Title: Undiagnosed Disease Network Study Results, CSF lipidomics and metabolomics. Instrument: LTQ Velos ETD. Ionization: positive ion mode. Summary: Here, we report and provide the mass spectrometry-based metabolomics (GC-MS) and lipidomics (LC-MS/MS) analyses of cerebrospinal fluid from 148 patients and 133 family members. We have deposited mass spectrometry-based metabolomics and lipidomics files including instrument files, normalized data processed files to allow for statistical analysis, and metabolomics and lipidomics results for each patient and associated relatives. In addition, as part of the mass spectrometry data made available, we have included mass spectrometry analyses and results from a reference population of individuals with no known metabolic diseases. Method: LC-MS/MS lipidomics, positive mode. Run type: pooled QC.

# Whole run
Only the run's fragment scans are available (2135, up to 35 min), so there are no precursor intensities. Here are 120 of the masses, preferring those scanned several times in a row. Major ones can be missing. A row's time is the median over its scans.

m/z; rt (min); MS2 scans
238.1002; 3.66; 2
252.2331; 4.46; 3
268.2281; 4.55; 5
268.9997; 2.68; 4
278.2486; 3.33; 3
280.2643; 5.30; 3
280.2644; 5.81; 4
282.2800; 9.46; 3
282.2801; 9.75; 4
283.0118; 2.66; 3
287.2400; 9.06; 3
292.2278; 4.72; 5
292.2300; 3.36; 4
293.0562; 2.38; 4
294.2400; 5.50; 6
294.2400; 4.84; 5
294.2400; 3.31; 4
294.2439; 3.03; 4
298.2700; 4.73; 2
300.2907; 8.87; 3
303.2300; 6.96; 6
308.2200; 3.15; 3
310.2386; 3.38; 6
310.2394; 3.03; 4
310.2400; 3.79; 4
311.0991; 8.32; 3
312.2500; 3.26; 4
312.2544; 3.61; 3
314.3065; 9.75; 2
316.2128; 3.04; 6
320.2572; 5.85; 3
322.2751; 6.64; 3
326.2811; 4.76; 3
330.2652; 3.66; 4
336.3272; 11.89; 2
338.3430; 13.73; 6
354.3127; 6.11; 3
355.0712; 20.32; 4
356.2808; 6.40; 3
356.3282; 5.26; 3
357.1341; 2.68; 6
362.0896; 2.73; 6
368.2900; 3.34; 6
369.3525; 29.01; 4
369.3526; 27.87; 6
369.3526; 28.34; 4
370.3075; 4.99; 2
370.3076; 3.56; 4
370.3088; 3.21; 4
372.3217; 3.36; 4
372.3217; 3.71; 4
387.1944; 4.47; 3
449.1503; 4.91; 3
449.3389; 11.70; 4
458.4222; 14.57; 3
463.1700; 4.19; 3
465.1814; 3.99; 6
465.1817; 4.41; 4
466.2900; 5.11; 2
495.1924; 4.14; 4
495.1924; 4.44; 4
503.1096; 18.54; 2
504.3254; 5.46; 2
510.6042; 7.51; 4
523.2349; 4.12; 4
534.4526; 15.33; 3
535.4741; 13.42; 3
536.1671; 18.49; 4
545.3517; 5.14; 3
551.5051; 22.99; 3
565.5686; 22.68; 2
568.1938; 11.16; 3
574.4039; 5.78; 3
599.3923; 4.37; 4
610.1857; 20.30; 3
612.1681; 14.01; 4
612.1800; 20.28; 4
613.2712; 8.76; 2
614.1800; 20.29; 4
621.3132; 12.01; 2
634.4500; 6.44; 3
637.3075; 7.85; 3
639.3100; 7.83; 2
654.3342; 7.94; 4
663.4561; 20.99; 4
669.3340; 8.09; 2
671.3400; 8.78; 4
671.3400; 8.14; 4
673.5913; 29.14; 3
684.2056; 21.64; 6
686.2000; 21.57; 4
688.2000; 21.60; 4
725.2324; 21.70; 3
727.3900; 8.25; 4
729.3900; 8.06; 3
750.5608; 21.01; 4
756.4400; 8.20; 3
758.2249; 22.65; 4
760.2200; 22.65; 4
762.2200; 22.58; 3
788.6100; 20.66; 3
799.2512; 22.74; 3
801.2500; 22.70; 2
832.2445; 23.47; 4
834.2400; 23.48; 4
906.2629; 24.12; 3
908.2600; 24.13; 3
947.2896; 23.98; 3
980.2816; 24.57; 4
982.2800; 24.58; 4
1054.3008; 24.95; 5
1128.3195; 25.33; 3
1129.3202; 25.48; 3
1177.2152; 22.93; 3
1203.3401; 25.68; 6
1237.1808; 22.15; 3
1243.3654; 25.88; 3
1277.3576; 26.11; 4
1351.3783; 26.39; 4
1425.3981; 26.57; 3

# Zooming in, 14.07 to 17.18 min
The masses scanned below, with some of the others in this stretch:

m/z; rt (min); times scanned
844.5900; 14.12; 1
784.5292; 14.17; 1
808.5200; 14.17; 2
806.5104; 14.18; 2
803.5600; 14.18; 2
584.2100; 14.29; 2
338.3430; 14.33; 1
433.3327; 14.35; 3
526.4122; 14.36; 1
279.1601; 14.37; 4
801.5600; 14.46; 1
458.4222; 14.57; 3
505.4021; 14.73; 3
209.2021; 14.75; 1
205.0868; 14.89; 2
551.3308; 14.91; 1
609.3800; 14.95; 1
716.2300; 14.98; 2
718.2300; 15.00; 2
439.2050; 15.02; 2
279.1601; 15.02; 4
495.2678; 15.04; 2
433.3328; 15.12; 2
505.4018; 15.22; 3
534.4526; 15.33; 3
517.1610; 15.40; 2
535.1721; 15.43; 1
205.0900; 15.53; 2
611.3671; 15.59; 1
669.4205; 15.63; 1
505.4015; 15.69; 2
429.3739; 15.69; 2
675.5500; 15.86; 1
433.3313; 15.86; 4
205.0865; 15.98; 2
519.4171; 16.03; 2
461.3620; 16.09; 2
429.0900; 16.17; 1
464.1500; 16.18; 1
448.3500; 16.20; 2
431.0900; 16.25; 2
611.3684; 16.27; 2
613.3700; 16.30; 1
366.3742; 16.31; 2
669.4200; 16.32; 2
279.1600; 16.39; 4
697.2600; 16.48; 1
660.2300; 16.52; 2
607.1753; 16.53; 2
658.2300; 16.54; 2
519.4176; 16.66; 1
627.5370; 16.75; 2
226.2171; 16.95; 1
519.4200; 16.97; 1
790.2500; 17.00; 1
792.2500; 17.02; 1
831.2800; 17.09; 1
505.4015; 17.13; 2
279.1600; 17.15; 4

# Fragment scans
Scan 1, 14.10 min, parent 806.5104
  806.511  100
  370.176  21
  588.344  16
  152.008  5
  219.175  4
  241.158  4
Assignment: [M+Na]+ of C48H69N3O6; a weak lead is CC(C)Cc1cc(Cn2c(=O)n(Cc3cc(CC(C)C)c(O)c(C(C)(C)C)c3)c(=O)n(Cc3cc(CC(C)C)c(O)c(C(C)(C)C)c3)c2=O)cc(C(C)(C)C)c1O or something close to it. Estimated probability 0.51. Likely class: Benzene and substituted derivatives.
Fragment ions:
  806.511 C48H69N3NaO6+ precursor
  219.175 C15H23O+
  152.008 C3H3N3NaO3+

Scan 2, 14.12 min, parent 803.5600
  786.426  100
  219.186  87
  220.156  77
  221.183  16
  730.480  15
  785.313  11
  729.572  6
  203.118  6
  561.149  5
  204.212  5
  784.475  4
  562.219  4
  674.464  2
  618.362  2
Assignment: Tentative composition C48H73N4O6+. The selected precursor is its M+2 isotope peak. Estimated probability 0.62.

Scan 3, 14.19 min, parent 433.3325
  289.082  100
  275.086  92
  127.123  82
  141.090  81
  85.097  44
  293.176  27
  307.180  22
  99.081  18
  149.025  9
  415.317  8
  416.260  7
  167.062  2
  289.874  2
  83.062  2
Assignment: Tentative composition C27H45O4+. A better scan would help confirm this. Much of the strong signal is not assigned to this ion.

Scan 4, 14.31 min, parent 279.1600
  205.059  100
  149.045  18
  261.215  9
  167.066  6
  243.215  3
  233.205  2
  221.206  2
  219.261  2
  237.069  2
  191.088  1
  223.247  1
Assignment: The ion is C16H23O4+. A better scan would help confirm this. Much of the strong signal is not assigned to this ion.

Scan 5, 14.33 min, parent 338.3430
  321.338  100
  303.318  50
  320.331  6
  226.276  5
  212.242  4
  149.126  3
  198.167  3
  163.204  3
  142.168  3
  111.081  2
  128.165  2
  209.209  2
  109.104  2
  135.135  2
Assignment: Tentative composition C22H44NO+. Estimated probability 0.83.
Fragment ions:
  320.331 C22H42N+ (loss of H2O)

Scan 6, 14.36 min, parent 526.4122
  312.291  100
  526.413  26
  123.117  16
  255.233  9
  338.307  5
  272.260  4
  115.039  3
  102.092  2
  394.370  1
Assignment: Tentative composition C28H57NNaO6+. This ion alone may not settle the call. Estimated probability 0.57.
Fragment ions:
  526.413 C28H57NNaO6+ precursor
  338.307 C21H40NO2+
  312.291 C19H38NO2+
  255.233 C16H31O2+
  123.117 C9H15+

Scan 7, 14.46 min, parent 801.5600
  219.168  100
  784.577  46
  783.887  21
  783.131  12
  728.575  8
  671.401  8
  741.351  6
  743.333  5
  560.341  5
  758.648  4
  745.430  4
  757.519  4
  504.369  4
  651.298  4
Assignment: Tentative composition C48H73N4O6+. A better scan would help confirm this.

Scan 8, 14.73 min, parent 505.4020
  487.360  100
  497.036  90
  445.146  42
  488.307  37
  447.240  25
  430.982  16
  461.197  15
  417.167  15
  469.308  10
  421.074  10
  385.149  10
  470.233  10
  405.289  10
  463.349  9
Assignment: Tentative composition C30H53N2O4+. A better scan would help confirm this.

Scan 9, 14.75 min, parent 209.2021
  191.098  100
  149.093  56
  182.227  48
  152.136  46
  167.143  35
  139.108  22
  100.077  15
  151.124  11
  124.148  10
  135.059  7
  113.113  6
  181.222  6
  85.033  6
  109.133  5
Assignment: Low-mass fragments fit 151.124 C9H15N2+. No confident formula. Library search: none.

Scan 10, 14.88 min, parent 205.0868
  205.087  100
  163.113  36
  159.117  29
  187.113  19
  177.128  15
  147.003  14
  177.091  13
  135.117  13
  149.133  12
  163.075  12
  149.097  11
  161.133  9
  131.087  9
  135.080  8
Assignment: Tentative composition C12H13O3+. A better scan would help confirm this.

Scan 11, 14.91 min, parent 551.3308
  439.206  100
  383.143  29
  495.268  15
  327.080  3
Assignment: Tentatively bis(2,4-ditert-butylphenyl) phenyl phosphate, CC(C)(C)c1ccc(OP(=O)(Oc2ccccc2)Oc2ccc(C(C)(C)C)cc2C(C)(C)C)c(C(C)(C)C)c1 (C34H47O4P, [M+H]+). Estimated probability 0.55. Likely class: Organic phosphoric acids and derivatives.
Fragment ions:
  495.268 C30H40O4P+ (loss of C4H8)
  439.206 C26H32O4P+ (loss of C8H16)
  383.143 C22H24O4P+ (loss of C12H24)
Ranked candidates for C34H47O4P [M+H]+:
  55% bis(2,4-ditert-butylphenyl) phenyl phosphate, CC(C)(C)c1ccc(OP(=O)(Oc2ccccc2)Oc2ccc(C(C)(C)C)cc2C(C)(C)C)c(C(C)(C)C)c1
  45% other

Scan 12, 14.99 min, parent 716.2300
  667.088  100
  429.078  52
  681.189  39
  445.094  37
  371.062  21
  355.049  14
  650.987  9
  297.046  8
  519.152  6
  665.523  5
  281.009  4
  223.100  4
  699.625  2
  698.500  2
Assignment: Likely siloxane background ion. A better scan would help confirm this. Estimated probability 0.93.

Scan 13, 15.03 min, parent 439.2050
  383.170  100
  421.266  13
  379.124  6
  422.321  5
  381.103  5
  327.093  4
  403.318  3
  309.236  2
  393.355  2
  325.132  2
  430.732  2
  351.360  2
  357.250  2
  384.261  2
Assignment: Tentative composition C26H32O4P+. A better scan would help confirm this. Much of the strong signal is not assigned to this ion.

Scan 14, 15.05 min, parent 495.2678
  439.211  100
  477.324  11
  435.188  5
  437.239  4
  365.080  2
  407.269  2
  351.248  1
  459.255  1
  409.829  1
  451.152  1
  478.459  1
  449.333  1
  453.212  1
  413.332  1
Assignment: The ion is C30H40O4P+. A better scan would help confirm this. Much of the strong signal is not assigned to this ion.

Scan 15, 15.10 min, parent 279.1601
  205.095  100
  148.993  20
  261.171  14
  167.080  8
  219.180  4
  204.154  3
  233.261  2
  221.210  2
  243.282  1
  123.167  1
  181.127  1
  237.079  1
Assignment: The ion is C16H23O4+. A better scan would help confirm this. Much of the strong signal is not assigned to this ion.

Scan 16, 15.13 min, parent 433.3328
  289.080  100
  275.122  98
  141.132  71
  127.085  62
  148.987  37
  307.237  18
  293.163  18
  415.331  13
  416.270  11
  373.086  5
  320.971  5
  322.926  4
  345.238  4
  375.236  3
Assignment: Tentative composition C27H45O4+. A better scan would help confirm this. Much of the strong signal is not assigned to this ion.

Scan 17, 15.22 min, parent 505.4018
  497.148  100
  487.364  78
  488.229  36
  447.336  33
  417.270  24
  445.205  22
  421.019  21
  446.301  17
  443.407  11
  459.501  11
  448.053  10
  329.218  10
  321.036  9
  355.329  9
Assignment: Tentative composition C30H53N2O4+. A better scan would help confirm this.

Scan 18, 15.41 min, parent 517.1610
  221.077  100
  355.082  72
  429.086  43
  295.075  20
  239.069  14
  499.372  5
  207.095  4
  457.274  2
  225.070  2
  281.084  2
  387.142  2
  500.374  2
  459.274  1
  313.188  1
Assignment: Likely siloxane background ion. A better scan would help confirm this. Estimated probability 0.93.

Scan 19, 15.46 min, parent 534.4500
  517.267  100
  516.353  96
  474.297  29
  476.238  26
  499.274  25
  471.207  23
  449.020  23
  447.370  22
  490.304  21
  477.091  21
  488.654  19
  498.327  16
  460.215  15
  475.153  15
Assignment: Tentative composition C33H60NO4+. A better scan would help confirm this. Much of the strong signal is not assigned to this ion.

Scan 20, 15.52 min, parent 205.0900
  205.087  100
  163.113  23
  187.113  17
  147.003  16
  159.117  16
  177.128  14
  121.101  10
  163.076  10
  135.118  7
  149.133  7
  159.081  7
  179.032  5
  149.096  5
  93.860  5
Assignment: No confident formula. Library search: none.

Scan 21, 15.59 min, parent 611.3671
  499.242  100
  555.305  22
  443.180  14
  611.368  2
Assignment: Tentative composition C40H52O3P+. Estimated probability 0.66. Likely class: Benzene and substituted derivatives.
Fragment ions:
  611.368 C40H52O3P+ precursor
  555.305 C36H44O3P+ (loss of C4H8)
  499.242 C32H36O3P+ (loss of C8H16)
  443.180 C28H28O3P+ (loss of C12H24)
Ranked candidates for C40H51O3P [M+H]+:
  10% CC(C)(C)c1ccc(OP(Oc2ccc(-c3ccccc3)cc2)Oc2ccc(C(C)(C)C)cc2C(C)(C)C)c(C(C)(C)C)c1 (in silico)
  90% other

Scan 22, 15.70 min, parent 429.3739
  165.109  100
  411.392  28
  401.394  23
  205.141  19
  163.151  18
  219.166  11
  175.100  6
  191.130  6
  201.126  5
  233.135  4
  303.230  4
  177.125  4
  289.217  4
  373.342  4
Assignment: The ion is C29H49O2+. A better scan would help confirm this. Much of the strong signal is not assigned to this ion.

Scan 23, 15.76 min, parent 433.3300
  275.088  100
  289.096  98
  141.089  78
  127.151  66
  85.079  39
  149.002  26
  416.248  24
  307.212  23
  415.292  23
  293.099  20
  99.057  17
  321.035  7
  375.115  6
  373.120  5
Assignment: Tentative composition C27H45O4+. A better scan would help confirm this. Much of the strong signal is not assigned to this ion.

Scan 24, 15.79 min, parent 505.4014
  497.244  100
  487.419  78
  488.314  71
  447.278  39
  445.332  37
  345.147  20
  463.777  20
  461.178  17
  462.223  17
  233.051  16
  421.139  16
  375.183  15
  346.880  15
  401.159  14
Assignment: Tentative composition C30H53N2O4+. A better scan would help confirm this.

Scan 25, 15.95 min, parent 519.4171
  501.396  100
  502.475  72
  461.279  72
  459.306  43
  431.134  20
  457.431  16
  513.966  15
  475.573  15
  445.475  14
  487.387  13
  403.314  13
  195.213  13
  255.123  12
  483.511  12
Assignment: Tentative composition C31H55N2O4+. A better scan would help confirm this.

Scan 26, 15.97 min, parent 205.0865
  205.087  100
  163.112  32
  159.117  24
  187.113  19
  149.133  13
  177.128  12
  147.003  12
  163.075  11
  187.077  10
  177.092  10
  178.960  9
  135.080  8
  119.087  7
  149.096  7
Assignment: Tentative composition C12H13O3+. A better scan would help confirm this.

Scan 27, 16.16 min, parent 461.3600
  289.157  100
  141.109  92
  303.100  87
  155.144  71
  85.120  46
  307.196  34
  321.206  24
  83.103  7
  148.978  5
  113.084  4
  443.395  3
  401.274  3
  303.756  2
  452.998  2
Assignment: Tentative composition C29H49O4+. A better scan would help confirm this. Much of the strong signal is not assigned to this ion.

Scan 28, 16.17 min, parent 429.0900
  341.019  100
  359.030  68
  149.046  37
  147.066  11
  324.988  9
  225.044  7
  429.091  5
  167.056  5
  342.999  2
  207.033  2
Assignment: Likely siloxane background ion. Estimated probability 0.95.

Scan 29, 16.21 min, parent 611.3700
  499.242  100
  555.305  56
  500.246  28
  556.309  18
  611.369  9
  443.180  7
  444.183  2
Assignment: Tentative composition C40H52O3P+. Estimated probability 0.66. Likely class: Benzene and substituted derivatives.
Fragment ions:
  611.369 C40H52O3P+ precursor
  555.305 C36H44O3P+ (loss of C4H8)
  499.242 C32H36O3P+ (loss of C8H16)
  443.180 C28H28O3P+ (loss of C12H24)
Ranked candidates for C40H51O3P [M+H]+:
  10% CC(C)(C)c1ccc(OP(Oc2ccc(-c3ccccc3)cc2)Oc2ccc(C(C)(C)C)cc2C(C)(C)C)c(C(C)(C)C)c1 (in silico)
  90% other

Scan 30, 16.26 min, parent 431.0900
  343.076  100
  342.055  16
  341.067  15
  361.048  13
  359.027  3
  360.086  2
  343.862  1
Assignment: Likely inorganic or metal-containing ion. A better scan would help confirm this. Estimated probability 0.76.

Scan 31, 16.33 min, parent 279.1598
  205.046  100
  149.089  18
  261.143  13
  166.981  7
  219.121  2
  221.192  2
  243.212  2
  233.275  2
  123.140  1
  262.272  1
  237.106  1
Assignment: The ion is C16H23O4+. A better scan would help confirm this. Much of the strong signal is not assigned to this ion.

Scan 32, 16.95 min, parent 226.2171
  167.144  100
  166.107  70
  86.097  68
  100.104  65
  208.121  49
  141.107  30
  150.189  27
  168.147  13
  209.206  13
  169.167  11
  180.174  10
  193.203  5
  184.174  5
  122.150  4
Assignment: Tentative composition C14H28NO+.

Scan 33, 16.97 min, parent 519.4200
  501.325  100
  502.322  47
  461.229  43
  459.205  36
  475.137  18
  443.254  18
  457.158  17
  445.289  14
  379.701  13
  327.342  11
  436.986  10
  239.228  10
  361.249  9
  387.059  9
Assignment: Tentative composition C31H55N2O4+. A better scan would help confirm this.

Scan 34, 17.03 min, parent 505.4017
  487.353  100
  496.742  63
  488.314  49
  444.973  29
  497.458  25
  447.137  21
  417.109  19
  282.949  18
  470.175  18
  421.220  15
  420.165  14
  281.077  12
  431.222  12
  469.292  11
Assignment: Tentative composition C30H53N2O4+. A better scan would help confirm this. Much of the strong signal is not assigned to this ion.

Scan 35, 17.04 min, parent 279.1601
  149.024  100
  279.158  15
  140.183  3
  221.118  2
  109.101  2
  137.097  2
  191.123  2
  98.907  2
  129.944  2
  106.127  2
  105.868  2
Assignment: [M+H]+ of C16H22O4; a weak lead is Dibutyl phthalate, CCCCOC(=O)c1ccccc1C(=O)OCCCC or something close to it. Estimated probability 0.51. Likely class: Benzene and substituted derivatives.
Fragment ions:
  279.158 C16H23O4+ precursor
  149.024 C8H5O3+ (loss of C8H18O)

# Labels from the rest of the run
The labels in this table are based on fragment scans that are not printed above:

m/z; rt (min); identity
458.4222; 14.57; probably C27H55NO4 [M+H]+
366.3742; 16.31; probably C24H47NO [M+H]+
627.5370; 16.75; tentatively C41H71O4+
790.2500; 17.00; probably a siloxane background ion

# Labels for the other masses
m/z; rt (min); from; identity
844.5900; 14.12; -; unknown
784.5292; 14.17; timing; probably [M+H]+ of the molecule that gives 806.5104 (C48H69N3O6), usually a lab contaminant
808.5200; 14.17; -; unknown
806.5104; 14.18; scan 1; tentatively CC(C)Cc1cc(Cn2c(=O)n(Cc3cc(CC(C)C)c(O)c(C(C)(C)C)c3)c(=O)n(Cc3cc(CC(C)C)c(O)c(C(C)(C)C)c3)c2=O)cc(C(C)(C)C)c1O or an isomer, C48H69N3O6 [M+Na]+, usually a lab contaminant
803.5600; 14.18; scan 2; perhaps an isotope peak of C48H73N4O6+
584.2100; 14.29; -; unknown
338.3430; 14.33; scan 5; tentatively C22H44NO+
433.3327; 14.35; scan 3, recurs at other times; tentatively C27H45O4+ (the spectrum may be mixed) (perhaps background, or a peak's tail)
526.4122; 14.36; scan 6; tentatively C28H57NNaO6+
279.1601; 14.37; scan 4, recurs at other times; probably C16H23O4+ (the spectrum may be mixed) (perhaps background, or a peak's tail)
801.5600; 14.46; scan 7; tentatively C48H73N4O6+
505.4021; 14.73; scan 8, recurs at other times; tentatively C30H53N2O4+ (perhaps background, or a peak's tail)
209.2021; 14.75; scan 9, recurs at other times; unknown (perhaps background, or a peak's tail)
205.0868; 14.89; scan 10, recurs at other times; tentatively C12H13O3+ (perhaps background, or a peak's tail)
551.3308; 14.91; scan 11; tentatively bis(2,4-ditert-butylphenyl) phenyl phosphate, C34H47O4P [M+H]+, usually a lab contaminant
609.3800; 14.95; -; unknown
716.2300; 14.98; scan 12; probably a siloxane background ion
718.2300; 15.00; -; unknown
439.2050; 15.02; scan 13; tentatively C26H32O4P+ (the spectrum may be mixed)
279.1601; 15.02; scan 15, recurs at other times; probably C16H23O4+ (the spectrum may be mixed) (perhaps background, or a peak's tail)
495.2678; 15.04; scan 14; probably C30H40O4P+ (the spectrum may be mixed)
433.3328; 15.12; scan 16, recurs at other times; tentatively C27H45O4+ (the spectrum may be mixed) (perhaps background, or a peak's tail)
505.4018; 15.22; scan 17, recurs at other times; tentatively C30H53N2O4+ (perhaps background, or a peak's tail)
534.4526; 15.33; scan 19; tentatively C33H60NO4+ (the spectrum may be mixed)
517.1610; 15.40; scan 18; probably a siloxane background ion
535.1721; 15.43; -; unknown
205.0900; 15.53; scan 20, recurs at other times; unknown (perhaps background, or a peak's tail)
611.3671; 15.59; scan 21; tentatively C40H52O3P+
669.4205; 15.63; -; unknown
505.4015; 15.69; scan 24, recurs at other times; tentatively C30H53N2O4+ (perhaps background, or a peak's tail)
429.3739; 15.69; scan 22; probably C29H49O2+ (the spectrum may be mixed)
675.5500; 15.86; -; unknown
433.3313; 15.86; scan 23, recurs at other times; tentatively C27H45O4+ (the spectrum may be mixed) (perhaps background, or a peak's tail)
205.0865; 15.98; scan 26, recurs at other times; tentatively C12H13O3+ (perhaps background, or a peak's tail)
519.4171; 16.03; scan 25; tentatively C31H55N2O4+
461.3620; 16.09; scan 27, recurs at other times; tentatively C29H49O4+ (the spectrum may be mixed) (perhaps background, or a peak's tail)
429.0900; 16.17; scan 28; probably a siloxane background ion
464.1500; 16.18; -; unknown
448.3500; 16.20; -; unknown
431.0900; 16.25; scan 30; probably an inorganic or metal-containing ion
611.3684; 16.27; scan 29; tentatively C40H52O3P+
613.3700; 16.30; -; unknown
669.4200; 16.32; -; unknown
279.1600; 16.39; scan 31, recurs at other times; probably C16H23O4+ (the spectrum may be mixed) (perhaps background, or a peak's tail)
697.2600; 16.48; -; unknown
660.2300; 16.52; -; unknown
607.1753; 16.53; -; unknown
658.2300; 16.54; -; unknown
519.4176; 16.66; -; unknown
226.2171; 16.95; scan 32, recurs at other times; tentatively C14H28NO+ (perhaps background, or a peak's tail)
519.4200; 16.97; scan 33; tentatively C31H55N2O4+
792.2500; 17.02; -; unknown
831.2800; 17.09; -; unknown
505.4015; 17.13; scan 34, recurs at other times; tentatively C30H53N2O4+ (the spectrum may be mixed) (perhaps background, or a peak's tail)
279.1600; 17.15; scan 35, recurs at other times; tentatively Dibutyl phthalate or an isomer, C16H22O4 [M+H]+, usually a lab contaminant (perhaps background, or a peak's tail)

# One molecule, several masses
- At 14.18 min, 2 masses probably come from one molecule, tentatively CC(C)Cc1cc(Cn2c(=O)n(Cc3cc(CC(C)C)c(O)c(C(C)(C)C)c3)c(=O)n(Cc3cc(CC(C)C)c(O)c(C(C)(C)C)c3)c2=O)cc(C(C)(C)C)c1O or an isomer (C48H69N3O6), usually a lab contaminant: 806.5104 [M+Na]+ and 784.5292 [M+H]+.